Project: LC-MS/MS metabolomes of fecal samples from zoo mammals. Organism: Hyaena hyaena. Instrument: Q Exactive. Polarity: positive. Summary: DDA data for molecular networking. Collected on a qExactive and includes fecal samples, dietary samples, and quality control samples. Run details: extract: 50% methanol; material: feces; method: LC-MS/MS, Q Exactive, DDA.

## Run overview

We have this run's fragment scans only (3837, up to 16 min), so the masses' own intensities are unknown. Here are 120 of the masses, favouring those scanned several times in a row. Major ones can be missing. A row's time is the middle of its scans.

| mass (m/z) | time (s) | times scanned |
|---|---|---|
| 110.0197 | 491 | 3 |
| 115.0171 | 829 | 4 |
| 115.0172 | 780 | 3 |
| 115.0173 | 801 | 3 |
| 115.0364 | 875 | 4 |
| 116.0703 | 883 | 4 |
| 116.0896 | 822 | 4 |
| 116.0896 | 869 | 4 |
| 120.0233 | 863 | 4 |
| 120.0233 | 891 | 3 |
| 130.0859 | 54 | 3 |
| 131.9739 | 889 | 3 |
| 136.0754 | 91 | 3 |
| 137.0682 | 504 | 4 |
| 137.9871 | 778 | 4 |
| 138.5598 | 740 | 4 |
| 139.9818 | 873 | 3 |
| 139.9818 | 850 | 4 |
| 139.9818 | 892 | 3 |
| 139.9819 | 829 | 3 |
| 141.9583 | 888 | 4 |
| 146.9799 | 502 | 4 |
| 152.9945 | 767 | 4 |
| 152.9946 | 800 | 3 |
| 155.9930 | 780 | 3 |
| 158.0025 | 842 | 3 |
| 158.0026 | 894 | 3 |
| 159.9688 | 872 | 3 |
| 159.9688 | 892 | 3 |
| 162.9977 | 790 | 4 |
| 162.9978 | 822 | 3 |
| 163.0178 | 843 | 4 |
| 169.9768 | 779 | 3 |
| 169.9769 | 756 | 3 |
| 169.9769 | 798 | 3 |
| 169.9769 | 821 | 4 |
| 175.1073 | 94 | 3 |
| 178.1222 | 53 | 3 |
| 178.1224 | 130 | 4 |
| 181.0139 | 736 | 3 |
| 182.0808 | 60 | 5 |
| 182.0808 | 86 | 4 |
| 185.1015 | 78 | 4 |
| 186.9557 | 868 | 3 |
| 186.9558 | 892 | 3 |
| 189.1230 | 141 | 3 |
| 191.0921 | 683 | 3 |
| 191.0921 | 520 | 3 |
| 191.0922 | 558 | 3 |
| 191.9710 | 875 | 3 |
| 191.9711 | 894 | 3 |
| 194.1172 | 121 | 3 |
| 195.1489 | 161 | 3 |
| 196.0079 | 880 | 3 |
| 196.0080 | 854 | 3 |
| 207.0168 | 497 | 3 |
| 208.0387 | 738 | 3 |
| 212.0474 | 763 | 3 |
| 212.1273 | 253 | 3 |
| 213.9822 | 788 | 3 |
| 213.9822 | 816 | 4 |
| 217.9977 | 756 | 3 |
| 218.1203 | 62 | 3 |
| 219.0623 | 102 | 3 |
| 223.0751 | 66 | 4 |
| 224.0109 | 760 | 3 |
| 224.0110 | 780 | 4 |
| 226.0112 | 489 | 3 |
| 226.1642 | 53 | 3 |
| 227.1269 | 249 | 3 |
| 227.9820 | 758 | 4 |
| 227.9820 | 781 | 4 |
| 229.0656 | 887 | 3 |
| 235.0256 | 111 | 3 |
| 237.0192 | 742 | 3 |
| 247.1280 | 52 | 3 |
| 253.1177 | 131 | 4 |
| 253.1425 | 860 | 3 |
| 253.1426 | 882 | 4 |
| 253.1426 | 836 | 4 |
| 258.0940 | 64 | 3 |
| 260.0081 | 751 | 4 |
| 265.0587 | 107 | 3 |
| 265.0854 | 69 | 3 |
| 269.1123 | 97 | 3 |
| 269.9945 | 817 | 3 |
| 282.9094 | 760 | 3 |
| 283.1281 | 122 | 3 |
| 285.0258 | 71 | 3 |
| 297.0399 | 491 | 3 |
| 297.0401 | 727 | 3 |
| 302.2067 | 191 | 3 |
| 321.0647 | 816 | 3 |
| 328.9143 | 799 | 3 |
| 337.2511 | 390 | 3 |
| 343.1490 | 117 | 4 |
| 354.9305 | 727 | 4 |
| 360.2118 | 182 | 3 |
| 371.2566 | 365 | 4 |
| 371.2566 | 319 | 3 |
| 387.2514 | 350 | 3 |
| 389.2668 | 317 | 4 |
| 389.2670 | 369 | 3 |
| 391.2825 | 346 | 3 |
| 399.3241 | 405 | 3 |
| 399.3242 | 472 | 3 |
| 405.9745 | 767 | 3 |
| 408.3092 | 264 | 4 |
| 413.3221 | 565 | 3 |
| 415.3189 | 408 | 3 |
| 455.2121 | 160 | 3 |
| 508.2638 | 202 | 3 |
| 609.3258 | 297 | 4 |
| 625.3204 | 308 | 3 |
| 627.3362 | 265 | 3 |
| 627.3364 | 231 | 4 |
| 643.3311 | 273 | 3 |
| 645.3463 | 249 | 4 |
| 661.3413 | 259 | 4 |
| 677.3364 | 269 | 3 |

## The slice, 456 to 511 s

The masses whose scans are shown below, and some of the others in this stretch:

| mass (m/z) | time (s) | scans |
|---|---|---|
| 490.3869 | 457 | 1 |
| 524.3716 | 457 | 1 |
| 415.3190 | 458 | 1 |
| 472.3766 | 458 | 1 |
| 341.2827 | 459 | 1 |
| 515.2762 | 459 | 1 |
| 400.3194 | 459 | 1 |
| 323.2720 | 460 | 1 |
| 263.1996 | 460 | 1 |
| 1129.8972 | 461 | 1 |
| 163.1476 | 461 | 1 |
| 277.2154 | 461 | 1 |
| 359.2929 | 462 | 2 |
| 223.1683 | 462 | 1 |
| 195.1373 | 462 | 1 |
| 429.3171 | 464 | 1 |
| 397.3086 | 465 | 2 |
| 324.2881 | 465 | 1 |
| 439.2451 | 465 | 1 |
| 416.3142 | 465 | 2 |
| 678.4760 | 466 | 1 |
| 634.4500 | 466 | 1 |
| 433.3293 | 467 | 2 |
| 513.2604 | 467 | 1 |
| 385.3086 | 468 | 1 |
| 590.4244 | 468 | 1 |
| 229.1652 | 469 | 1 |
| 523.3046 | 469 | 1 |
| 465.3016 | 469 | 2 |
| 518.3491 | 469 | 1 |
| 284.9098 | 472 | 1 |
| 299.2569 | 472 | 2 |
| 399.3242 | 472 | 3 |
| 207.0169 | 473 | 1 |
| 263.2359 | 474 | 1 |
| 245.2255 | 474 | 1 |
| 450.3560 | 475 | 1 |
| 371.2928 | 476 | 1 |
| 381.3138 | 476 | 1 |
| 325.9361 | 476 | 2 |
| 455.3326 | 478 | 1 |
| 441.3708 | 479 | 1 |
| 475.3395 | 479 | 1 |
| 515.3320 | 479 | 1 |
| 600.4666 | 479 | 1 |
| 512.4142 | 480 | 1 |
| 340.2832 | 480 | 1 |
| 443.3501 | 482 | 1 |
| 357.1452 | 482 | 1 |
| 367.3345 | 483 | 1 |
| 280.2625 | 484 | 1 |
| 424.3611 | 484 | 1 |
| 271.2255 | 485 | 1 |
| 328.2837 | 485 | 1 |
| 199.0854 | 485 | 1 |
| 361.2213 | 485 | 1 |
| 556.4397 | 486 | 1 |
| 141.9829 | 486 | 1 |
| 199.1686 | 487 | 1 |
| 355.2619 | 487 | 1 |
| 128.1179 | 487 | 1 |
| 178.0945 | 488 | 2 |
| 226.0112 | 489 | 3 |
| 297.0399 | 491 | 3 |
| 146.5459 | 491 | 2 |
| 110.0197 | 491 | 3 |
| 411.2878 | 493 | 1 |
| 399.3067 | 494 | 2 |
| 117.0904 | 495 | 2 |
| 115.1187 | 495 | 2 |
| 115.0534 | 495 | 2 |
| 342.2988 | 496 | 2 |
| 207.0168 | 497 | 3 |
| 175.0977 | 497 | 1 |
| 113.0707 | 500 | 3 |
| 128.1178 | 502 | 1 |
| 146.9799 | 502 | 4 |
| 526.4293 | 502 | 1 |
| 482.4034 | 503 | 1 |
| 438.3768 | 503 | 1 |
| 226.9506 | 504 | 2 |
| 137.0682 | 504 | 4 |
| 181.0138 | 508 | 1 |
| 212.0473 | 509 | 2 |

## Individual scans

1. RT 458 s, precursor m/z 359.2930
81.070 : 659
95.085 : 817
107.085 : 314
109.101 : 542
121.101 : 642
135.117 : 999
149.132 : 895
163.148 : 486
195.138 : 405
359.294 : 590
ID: The ion is C24H39O2+. Confidence 1.00. Class: Steroids and steroid derivatives.
Assigned peaks: 359.294 = precursor; 195.138 = C12H19O2+; 163.148 = C12H19+; 149.132 = C11H17+; 135.117 = C10H15+; 121.101 = C9H13+; 109.101 = C8H13+; 107.085 = C8H11+; 95.085 = C7H11+; 81.070 = C6H9+

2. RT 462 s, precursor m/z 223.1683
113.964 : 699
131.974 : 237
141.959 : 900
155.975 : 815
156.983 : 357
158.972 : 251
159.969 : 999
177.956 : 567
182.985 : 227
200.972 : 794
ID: Best ion formula, uncertain: C14H23O2+. Some main peaks are unassigned, so the spectrum may be mixed.

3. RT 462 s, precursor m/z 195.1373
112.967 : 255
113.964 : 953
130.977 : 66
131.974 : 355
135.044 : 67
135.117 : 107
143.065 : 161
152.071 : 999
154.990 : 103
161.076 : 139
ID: Best ion formula, uncertain: C12H19O2+. Some main peaks are unassigned, so the spectrum may be mixed.

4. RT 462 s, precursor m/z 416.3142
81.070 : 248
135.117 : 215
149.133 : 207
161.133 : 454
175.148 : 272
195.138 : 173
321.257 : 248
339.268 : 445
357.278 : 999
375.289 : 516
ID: The ion is C26H42NO3+. Confidence 0.96. Class: Steroids and steroid derivatives.
Assigned peaks: 375.289 = C24H39O3+ (C2H3N lost); 357.278 = C24H37O2+ (C2H5NO lost); 339.268 = C24H35O+ (C2H7NO2 lost); 321.257 = C24H33+; 195.138 = C12H19O2+; 175.148 = C13H19+; 161.133 = C12H17+; 149.133 = C11H17+; 135.117 = C10H15+; 81.070 = C6H9+

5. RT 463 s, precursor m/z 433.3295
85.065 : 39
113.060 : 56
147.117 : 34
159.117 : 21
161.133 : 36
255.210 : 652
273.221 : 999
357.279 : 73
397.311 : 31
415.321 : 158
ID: The ion is C27H45O4+. Confidence 1.00.
Assigned peaks: 415.321 = C27H43O3+ (H2O lost); 357.279 = C24H37O2+ (C3H8O2 lost); 273.221 = C19H29O+; 255.210 = C19H27+; 113.060 = C6H9O2+

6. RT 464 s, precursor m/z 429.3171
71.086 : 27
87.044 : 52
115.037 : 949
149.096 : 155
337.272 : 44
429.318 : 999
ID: Likely formula C22H46O6 ([M+Na]+, ion C22H46NaO6+). Confidence 0.96.
Assigned peaks: 429.318 = precursor; 337.272 = C19H38NaO3+ (C3H8O3 lost); 149.096 = C10H13O+; 115.037 = C3H8NaO3+; 87.044 = C4H7O2+

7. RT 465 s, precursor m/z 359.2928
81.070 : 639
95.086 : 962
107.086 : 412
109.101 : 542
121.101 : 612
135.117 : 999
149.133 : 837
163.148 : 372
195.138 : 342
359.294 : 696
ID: Level 2: Lithocholic acid | C24H40O3 | [M+H-H2O]+ | CC(CCC(=O)O)C1CCC2C3CCC4CC(O)CCC4(C)C3CCC12C Stereochemistry is not determined. Class: Lipids and lipid-like molecules > Steroids and steroid derivatives.
Assigned peaks: 359.294 = precursor; 195.138 = C12H19O2+; 163.148 = C12H19+; 149.133 = C11H17+; 135.117 = C10H15+; 121.101 = C9H13+; 109.101 = C8H13+; 107.086 = C8H11+; 95.086 = C7H11+; 81.070 = C6H9+

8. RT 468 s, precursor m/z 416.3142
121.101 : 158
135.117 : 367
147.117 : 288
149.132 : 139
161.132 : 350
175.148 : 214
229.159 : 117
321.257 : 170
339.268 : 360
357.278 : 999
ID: The ion is C26H42NO3+. Confidence 0.96. Class: Steroids and steroid derivatives.
Assigned peaks: 357.278 = C24H37O2+ (C2H5NO lost); 339.268 = C24H35O+ (C2H7NO2 lost); 321.257 = C24H33+; 229.159 = C16H21O+; 175.148 = C13H19+; 161.132 = C12H17+; 149.132 = C11H17+; 147.117 = C11H15+; 135.117 = C10H15+; 121.101 = C9H13+

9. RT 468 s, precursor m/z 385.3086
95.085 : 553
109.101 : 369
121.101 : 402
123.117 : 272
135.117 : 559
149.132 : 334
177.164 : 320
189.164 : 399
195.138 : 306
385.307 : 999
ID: Neutral formula C26H44O4 ([M+H-2H2O]+); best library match Obeticholic acid, SMILES C12CCC(C(C)CCC(=O)O)C1(C)CCC1C2C(O)C(CC)C2CC(O)CCC21C. No standard was run, so an isomer is possible. (Steroids and steroid derivatives).
Assigned peaks: 385.307 = precursor; 195.138 = C12H19O2+; 189.164 = C14H21+; 177.164 = C13H21+; 149.132 = C11H17+; 135.117 = C10H15+; 123.117 = C9H15+; 121.101 = C9H13+; 109.101 = C8H13+; 95.085 = C7H11+

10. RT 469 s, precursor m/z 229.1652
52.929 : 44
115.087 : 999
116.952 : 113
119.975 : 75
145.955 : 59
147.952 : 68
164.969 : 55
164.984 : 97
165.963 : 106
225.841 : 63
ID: The ion is C10H21N4O2+. Confidence 0.99.
Assigned peaks: 115.087 = C5H11N2O+

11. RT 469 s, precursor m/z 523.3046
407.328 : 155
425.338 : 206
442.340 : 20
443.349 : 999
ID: The ion is C27H48NaO6S+. Confidence 0.93. Class: Steroids and steroid derivatives.
Assigned peaks: 443.349 = C27H48NaO3+ (SO3 lost); 425.338 = C27H46NaO2+ (H2O4S lost)

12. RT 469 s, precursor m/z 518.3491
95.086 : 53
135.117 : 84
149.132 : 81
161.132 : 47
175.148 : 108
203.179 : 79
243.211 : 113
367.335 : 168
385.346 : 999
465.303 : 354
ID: The ion is C27H52NO6S+. Another ion of the same compound would help confirm this. Some main peaks are unassigned, so the spectrum may be mixed.

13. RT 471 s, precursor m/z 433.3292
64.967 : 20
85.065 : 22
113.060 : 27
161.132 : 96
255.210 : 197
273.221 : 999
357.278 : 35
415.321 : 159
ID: The ion is C27H45O4+. Confidence 1.00.
Assigned peaks: 415.321 = C27H43O3+ (H2O lost); 273.221 = C19H29O+; 255.210 = C19H27+; 161.132 = C12H17+

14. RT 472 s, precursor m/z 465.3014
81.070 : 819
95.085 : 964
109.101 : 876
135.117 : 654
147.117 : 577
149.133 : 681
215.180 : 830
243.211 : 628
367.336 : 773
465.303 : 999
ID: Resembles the [M+H-2H2O]+ spectrum of 5beta-Cholestane-3alpha,7alpha,26-triol (CC(CO)CCCC(C)C1CCC2C3C(O)CC4CC(O)CCC4(C)C3CCC12C, m/z 385.3465); the precursor differs by +O3S. That gives C27H45O4S+. Reads as sulfate added. The link is tentative.
Assigned peaks: 465.303 = precursor; 243.211 = C18H27+; 215.180 = C16H23+; 149.133 = C11H17+; 147.117 = C11H15+; 135.117 = C10H15+; 109.101 = C8H13+; 95.085 = C7H11+

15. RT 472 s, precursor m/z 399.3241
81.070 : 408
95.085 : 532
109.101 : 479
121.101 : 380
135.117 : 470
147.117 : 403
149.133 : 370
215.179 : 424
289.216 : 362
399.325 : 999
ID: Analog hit: ChenoDeoxyCholic acid | CC(CCC(=O)O)C1CCC2C3C(O)CC4CC(O)CCC4(C)C3CCC12C | [M+H-2H2O]+ | delta +42.0470 | +C3H6. Ion formula C27H43O2+.
Assigned peaks: 399.325 = precursor; 289.216 = C19H29O2+; 215.179 = C16H23+; 149.133 = C11H17+; 147.117 = C11H15+; 135.117 = C10H15+; 121.101 = C9H13+; 109.101 = C8H13+; 95.085 = C7H11+; 81.070 = C6H9+

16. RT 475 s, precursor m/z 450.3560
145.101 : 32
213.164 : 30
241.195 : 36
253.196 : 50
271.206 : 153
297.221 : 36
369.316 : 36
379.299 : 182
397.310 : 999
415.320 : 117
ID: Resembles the [M+NH4]+ spectrum of trihydroxycholestanoic acid (CC(CCCC(C)C1CCC2C3C(O)CC4CC(O)CCC4(C)C3CC(O)C12C)C(=O)O, m/z 468.3684); the precursor differs by -H2O. That gives C27H48NO4+. The link is tentative.
Assigned peaks: 415.320 = C27H43O3+ (H2O + NH3 lost); 397.310 = C27H41O2+ (2 H2O + NH3 lost); 379.299 = C27H39O+; 241.195 = C18H25+; 213.164 = C16H21+; 145.101 = C11H13+

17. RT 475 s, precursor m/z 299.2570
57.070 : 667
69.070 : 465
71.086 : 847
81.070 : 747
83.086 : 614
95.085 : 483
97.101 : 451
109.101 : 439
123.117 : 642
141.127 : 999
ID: Likely formula C18H34O3 ([M+H]+, ion C18H35O3+). Confidence 0.82. Class: Fatty Acyls.
Assigned peaks: 141.127 = C9H17O+; 123.117 = C9H15+; 109.101 = C8H13+; 97.101 = C7H13+; 95.085 = C7H11+; 83.086 = C6H11+; 81.070 = C6H9+; 71.086 = C5H11+; 69.070 = C5H9+; 57.070 = C4H9+
Ranked candidates for C18H34O3 [M+H]+: 9-Oxooctadecanoic acid, CCCCCCCCCC(=O)CCCCCCCC(=O)O 46%; 10-Oxooctadecanoic acid, CCCCCCCCC(=O)CCCCCCCCC(=O)O 5%; FA 18:1+1O, CCCCCCCCC1OC1CCCCCCCC(=O)O 4%; none of these 45%

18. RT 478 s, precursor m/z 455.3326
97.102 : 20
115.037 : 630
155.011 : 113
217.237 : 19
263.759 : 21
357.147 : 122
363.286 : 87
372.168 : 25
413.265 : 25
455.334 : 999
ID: Likely formula C24H48O6 ([M+Na]+, ion C24H48NaO6+). Confidence 0.96. Class: Fatty Acyls.
Assigned peaks: 455.334 = precursor; 363.286 = C21H40NaO3+ (C3H8O3 lost); 115.037 = C3H8NaO3+

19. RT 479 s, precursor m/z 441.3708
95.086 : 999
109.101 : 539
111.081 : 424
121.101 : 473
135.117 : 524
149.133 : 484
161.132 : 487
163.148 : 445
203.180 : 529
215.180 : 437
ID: The ion is C30H49O2+. Confidence 1.00. Class: Prenol lipids.
Assigned peaks: 215.180 = C16H23+; 203.180 = C15H23+; 163.148 = C12H19+; 161.132 = C12H17+; 149.133 = C11H17+; 135.117 = C10H15+; 121.101 = C9H13+; 111.081 = C7H11O+; 109.101 = C8H13+; 95.086 = C7H11+

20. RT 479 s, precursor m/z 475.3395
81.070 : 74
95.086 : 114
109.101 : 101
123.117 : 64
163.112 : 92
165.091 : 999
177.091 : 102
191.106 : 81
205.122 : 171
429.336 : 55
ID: The ion is C29H47O5+. Confidence 0.99. Class: Prenol lipids.
Assigned peaks: 429.336 = C28H45O3+ (CH2O2 lost); 205.122 = C13H17O2+; 191.106 = C12H15O2+; 177.091 = C11H13O2+; 165.091 = C10H13O2+; 163.112 = C11H15O+; 123.117 = C9H15+; 109.101 = C8H13+; 95.086 = C7H11+; 81.070 = C6H9+

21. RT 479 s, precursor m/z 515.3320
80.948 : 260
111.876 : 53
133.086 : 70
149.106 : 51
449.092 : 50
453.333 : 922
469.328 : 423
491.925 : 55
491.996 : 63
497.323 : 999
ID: Precursor loses H2O to 497.323, CH2O2 to 469.328. Fragments with one fitting formula: 133.086 C6H13O3+. Candidate ion formulas, none certain: C26H47N2O8+ 0.48; C29H48NaO6+ 0.18.

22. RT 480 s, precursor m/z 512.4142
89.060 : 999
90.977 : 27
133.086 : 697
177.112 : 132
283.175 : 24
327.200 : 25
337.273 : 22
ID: Likely formula C26H54O8 ([M+NH4]+, ion C26H58NO8+). Confidence 0.96. Class: Organooxygen compounds.
Assigned peaks: 177.112 = C8H17O4+; 133.086 = C6H13O3+; 89.060 = C4H9O2+

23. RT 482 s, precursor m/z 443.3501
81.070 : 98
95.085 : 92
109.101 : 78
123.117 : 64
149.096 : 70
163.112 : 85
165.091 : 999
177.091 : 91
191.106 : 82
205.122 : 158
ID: The ion is C29H47O3+. Confidence 1.00. Class: Prenol lipids.
Assigned peaks: 205.122 = C13H17O2+; 191.106 = C12H15O2+; 177.091 = C11H13O2+; 165.091 = C10H13O2+; 163.112 = C11H15O+; 149.096 = C10H13O+; 123.117 = C9H15+; 109.101 = C8H13+; 95.085 = C7H11+; 81.070 = C6H9+

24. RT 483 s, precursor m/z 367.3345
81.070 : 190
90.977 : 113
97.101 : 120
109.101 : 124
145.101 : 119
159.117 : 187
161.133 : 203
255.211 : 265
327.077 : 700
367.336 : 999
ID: Best ion formula, uncertain: C27H43+. Confidence 0.84. Class: Steroids and steroid derivatives.
Assigned peaks: 367.336 = precursor; 255.211 = C19H27+; 161.133 = C12H17+; 159.117 = C12H15+; 145.101 = C11H13+; 109.101 = C8H13+; 97.101 = C7H13+; 81.070 = C6H9+

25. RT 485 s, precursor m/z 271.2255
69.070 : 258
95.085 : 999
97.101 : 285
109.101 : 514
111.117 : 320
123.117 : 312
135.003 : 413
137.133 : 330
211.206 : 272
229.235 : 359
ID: Likely formula C16H30O3 ([M+H]+, ion C16H31O3+). Confidence 0.77.
Assigned peaks: 211.206 = C14H27O+ (C2H4O2 lost); 137.133 = C10H17+; 123.117 = C9H15+; 111.117 = C8H15+; 109.101 = C8H13+; 97.101 = C7H13+; 95.085 = C7H11+; 69.070 = C5H9+

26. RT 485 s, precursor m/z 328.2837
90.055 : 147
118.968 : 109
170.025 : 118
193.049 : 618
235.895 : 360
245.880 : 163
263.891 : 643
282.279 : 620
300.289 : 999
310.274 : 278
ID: Tentatively the lipid FA 16:0 amide of alanine (C19H37NO3, [M+H]+). Confidence 0.56.
Assigned peaks: 310.274 = C19H36NO2+ (H2O lost); 300.289 = C18H38NO2+ (CO lost); 282.279 = C18H36NO+ (CH2O2 lost); 90.055 = C3H8NO2+

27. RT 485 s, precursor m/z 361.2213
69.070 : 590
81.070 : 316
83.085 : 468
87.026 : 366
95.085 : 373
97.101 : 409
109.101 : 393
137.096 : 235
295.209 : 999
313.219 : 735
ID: Precursor loses CH4S to 313.219. Fragments with one fitting formula: 137.096 C9H13O+, 109.101 C8H13+, 97.101 C7H13+, 95.085 C7H11+, 83.085 C6H11+, 81.070 C6H9+, 69.070 C5H9+. Candidate ion formulas, none certain: C19H37O2S2+ 0.30.

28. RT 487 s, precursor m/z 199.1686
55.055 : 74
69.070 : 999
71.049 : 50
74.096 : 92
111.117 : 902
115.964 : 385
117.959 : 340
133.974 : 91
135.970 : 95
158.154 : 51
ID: The ion is C12H23O2+. Confidence 0.95.
Assigned peaks: 111.117 = C8H15+ (C4H8O2 lost); 71.049 = C4H7O+; 69.070 = C5H9+; 55.055 = C4H7+

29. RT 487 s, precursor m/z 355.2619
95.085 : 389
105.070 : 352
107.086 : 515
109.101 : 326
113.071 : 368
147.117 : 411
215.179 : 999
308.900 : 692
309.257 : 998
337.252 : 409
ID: [M+H-2H2O]+ of C24H38O4; a weak lead is 12-Ketolithocholic acid, CC(CCC(=O)O)C1CCC2C3CCC4CC(O)CCC4(C)C3CC(=O)C12C or something close to it. Confidence 0.59.
Assigned peaks: 337.252 = C24H33O+ (H2O lost); 309.257 = C23H33+ (CH2O2 lost); 215.179 = C16H23+; 147.117 = C11H15+; 109.101 = C8H13+; 107.086 = C8H11+; 105.070 = C8H9+; 95.085 = C7H11+
Ranked candidates: 12-Ketolithocholic acid, CC(CCC(=O)O)C1CCC2C3CCC4CC(O)CCC4(C)C3CC(=O)C12C as [M+H-2H2O]+ 46%; CC(C=CC(=O)O)C1CCC2C3CCC4CCCCC4(C)C3CC(=O)C12C as [M+H-H2O]+ 8%; none of these 46%

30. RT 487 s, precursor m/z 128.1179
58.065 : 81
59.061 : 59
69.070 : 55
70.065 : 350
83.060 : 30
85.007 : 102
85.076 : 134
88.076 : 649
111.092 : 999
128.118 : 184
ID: The ion is C6H14N3+. Confidence 1.00.
Assigned peaks: 128.118 = precursor; 111.092 = C6H11N2+ (NH3 lost); 85.076 = C4H9N2+ (C2H5N lost); 70.065 = C4H8N+ (C2H6N2 lost); 69.070 = C5H9+ (CH5N3 lost); 59.061 = C2H7N2+ (C4H7N lost); 58.065 = C3H8N+ (C3H6N2 lost)
Ranked candidates for C6H13N3 [M+H]+: 2-(2-methyl-4,5-dihydroimidazol-1-yl)ethanamine, CC1=NCCN1CCN 23%; (2-methyl-1,4,5,6-tetrahydropyrimidin-6-yl)methanamine, CC1=NCCC(CN)N1 12%; none of these 65%

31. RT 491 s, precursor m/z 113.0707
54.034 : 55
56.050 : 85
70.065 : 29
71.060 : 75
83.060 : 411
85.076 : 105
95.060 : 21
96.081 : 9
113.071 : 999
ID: The ion is C5H9N2O+. Confidence 1.00.
Assigned peaks: 113.071 = precursor; 95.060 = C5H7N2+ (H2O lost); 85.076 = C4H9N2+ (CO lost); 83.060 = C4H7N2+ (CH2O lost); 71.060 = C3H7N2+ (C2H2O lost); 70.065 = C4H8N+ (HNCO lost); 56.050 = C3H6N+ (C2H3NO lost); 54.034 = C3H4N+ (C2H5NO lost)

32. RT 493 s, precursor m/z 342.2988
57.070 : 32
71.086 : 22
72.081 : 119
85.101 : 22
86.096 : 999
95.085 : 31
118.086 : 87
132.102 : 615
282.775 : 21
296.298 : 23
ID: Level 2: Leu-C14:0 | C20H39NO3 | [M+H]+ | CCCCCCCCCCCCCC(=O)NC(CC(C)C)C(=O)O The spectrum does not place double bonds or branches.
Assigned peaks: 132.102 = C6H14NO2+; 95.085 = C7H11+; 86.096 = C5H12N+; 85.101 = C6H13+; 71.086 = C5H11+; 57.070 = C4H9+

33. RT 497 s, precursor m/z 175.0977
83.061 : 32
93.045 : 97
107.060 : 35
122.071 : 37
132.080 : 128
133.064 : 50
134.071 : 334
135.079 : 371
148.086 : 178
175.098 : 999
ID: The ion is C9H11N4+. Confidence 1.00.
Assigned peaks: 175.098 = precursor; 148.086 = C8H10N3+ (HCN lost); 135.079 = C7H9N3+•; 134.071 = C7H8N3+ (C2H3N lost); 133.064 = C7H7N3+•; 122.071 = C6H8N3+ (C3H3N lost); 107.060 = C6H7N2+ (C3H4N2 lost); 93.045 = C5H5N2+ (C4H6N2 lost); 83.061 = C4H7N2+ (C5H4N2 lost)

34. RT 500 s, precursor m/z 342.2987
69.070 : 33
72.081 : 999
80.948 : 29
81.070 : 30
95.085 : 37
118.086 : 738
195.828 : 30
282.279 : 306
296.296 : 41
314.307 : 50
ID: [M+H]+ of C20H39NO3; a weak lead is 2-(pentadecanoylamino)pentanoic acid, CCCCCCCCCCCCCCC(=O)NC(CCC)C(=O)O or something close to it. Confidence 0.52. Class: Carboxylic acids and derivatives.
Assigned peaks: 296.296 = C19H38NO+ (CH2O2 lost); 282.279 = C18H36NO+ (C2H4O2 lost); 118.086 = C5H12NO2+; 72.081 = C4H10N+
Ranked candidates for C20H39NO3 [M+H]+: 2-(pentadecanoylamino)pentanoic acid, CCCCCCCCCCCCCCC(=O)NC(CCC)C(=O)O 35%; none of these 65%

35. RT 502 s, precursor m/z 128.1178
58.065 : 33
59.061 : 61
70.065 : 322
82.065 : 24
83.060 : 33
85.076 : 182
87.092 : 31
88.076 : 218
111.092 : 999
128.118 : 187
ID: The ion is C6H14N3+. Confidence 1.00.
Assigned peaks: 128.118 = precursor; 111.092 = C6H11N2+ (NH3 lost); 85.076 = C4H9N2+ (C2H5N lost); 70.065 = C4H8N+ (C2H6N2 lost); 59.061 = C2H7N2+ (C4H7N lost)
Ranked candidates for C6H13N3 [M+H]+: 2-(2-methyl-4,5-dihydroimidazol-1-yl)ethanamine, CC1=NCCN1CCN 10%; none of these 90%

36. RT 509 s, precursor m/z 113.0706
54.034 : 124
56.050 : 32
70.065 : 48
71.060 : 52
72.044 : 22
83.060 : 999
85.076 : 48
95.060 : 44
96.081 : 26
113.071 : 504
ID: The ion is C5H9N2O+. Confidence 1.00.
Assigned peaks: 113.071 = precursor; 95.060 = C5H7N2+ (H2O lost); 85.076 = C4H9N2+ (CO lost); 83.060 = C4H7N2+ (CH2O lost); 71.060 = C3H7N2+ (C2H2O lost); 70.065 = C4H8N+ (HNCO lost); 54.034 = C3H4N+ (C2H5NO lost)

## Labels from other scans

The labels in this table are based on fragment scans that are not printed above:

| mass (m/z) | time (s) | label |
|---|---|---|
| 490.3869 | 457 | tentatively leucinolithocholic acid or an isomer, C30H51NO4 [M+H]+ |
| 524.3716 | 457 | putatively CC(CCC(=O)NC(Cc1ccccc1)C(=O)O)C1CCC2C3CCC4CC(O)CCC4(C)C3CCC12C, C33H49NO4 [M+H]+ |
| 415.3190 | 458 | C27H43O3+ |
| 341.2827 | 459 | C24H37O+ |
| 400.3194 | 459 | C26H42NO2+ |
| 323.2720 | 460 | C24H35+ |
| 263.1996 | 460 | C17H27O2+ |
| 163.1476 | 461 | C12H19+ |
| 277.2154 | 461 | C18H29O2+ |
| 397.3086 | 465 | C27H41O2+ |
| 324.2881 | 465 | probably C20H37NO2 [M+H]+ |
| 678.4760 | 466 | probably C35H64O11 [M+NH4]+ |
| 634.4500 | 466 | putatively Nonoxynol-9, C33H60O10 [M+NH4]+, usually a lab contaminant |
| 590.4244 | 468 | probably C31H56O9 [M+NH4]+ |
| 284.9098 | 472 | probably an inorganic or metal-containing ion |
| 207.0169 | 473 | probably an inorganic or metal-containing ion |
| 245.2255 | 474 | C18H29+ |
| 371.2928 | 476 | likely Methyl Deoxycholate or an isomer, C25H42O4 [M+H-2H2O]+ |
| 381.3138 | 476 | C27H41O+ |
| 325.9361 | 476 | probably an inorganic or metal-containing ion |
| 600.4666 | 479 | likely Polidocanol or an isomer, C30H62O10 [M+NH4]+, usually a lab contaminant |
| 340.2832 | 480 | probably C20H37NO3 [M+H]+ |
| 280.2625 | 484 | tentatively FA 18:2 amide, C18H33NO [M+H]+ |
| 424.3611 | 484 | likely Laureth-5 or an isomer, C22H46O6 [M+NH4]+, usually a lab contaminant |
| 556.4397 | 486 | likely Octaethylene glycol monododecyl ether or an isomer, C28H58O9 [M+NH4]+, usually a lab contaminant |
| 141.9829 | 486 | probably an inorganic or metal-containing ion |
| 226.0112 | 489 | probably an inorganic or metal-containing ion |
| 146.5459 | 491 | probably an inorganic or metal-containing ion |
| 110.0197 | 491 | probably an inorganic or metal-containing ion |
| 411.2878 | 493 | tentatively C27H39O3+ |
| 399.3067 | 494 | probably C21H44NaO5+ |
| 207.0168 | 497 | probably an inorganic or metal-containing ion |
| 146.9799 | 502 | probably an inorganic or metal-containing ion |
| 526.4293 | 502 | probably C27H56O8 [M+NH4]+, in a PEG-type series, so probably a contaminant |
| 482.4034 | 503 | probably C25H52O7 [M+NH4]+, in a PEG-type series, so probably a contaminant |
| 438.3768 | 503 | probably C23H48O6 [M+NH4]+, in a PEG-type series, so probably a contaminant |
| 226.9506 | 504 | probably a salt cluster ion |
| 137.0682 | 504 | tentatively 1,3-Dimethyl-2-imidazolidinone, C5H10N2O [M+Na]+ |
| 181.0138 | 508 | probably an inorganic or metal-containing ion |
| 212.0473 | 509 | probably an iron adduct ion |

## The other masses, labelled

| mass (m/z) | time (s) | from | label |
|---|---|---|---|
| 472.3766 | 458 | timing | probably [M+H-H2O]+ of the molecule that gives 490.3869 (tentatively leucinolithocholic acid or an isomer) |
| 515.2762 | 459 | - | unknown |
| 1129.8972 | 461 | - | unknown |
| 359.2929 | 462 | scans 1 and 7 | putatively Lithocholic acid, C24H40O3 [M+H-H2O]+ |
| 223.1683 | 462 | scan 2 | tentatively C14H23O2+ (the spectrum may be mixed) |
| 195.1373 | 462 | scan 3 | tentatively C12H19O2+ (the spectrum may be mixed) |
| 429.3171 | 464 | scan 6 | probably C22H46O6 [M+Na]+ |
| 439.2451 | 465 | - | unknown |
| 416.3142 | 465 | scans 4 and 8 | C26H42NO3+ |
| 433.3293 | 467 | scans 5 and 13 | C27H45O4+ |
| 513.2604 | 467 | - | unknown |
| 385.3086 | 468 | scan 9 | putatively Obeticholic acid, C26H44O4 [M+H-2H2O]+ |
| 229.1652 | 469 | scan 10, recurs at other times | C10H21N4O2+ (perhaps background, or a peak's tail) |
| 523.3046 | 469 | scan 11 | C27H48NaO6S+ |
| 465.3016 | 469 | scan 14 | C27H45O4S+ |
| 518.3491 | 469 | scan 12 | probably C27H52NO6S+ (the spectrum may be mixed) |
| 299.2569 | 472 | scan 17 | probably C18H34O3 [M+H]+ |
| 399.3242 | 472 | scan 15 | C27H43O2+ |
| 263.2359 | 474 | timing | probably [M+H-2H2O]+ of the molecule that gives 299.2569 (C18H34O3) |
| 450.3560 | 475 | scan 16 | C27H48NO4+ |
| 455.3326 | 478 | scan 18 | probably C24H48O6 [M+Na]+ |
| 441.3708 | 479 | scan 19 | C30H49O2+ |
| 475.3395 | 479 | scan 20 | C29H47O5+ |
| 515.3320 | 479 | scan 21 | unknown |
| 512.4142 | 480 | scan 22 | probably C26H54O8 [M+NH4]+ |
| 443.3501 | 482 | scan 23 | C29H47O3+ |
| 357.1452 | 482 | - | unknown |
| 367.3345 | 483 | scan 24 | tentatively C27H43+ |
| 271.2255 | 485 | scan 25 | probably C16H30O3 [M+H]+ |
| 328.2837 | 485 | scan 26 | tentatively FA 16:0 amide of alanine, C19H37NO3 [M+H]+ |
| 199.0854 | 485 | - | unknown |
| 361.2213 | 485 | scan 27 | unknown |
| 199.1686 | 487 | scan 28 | C12H23O2+ |
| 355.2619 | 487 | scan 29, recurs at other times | tentatively 12-Ketolithocholic acid or an isomer, C24H38O4 [M+H-2H2O]+ (perhaps background, or a peak's tail) |
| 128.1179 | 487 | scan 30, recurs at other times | C6H14N3+ (perhaps background, or a peak's tail) |
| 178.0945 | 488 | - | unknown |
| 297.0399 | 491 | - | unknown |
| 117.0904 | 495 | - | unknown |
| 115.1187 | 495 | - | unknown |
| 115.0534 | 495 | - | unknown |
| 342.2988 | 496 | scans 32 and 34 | putatively Leu-C14:0 or an isomer, C20H39NO3 [M+H]+ |
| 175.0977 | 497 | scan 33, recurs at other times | C9H11N4+ (perhaps background, or a peak's tail) |
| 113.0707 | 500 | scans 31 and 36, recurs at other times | C5H9N2O+ (perhaps background, or a peak's tail) |
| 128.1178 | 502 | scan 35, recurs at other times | C6H14N3+ (perhaps background, or a peak's tail) |

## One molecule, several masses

- At 457 s, 2 masses probably come from one molecule, tentatively leucinolithocholic acid or an isomer (C30H51NO4): 490.3869 [M+H]+ and 472.3766 [M+H-H2O]+.
- At 472 s, 2 masses probably come from one molecule, C18H34O3: 299.2569 [M+H]+ and 263.2359 [M+H-2H2O]+.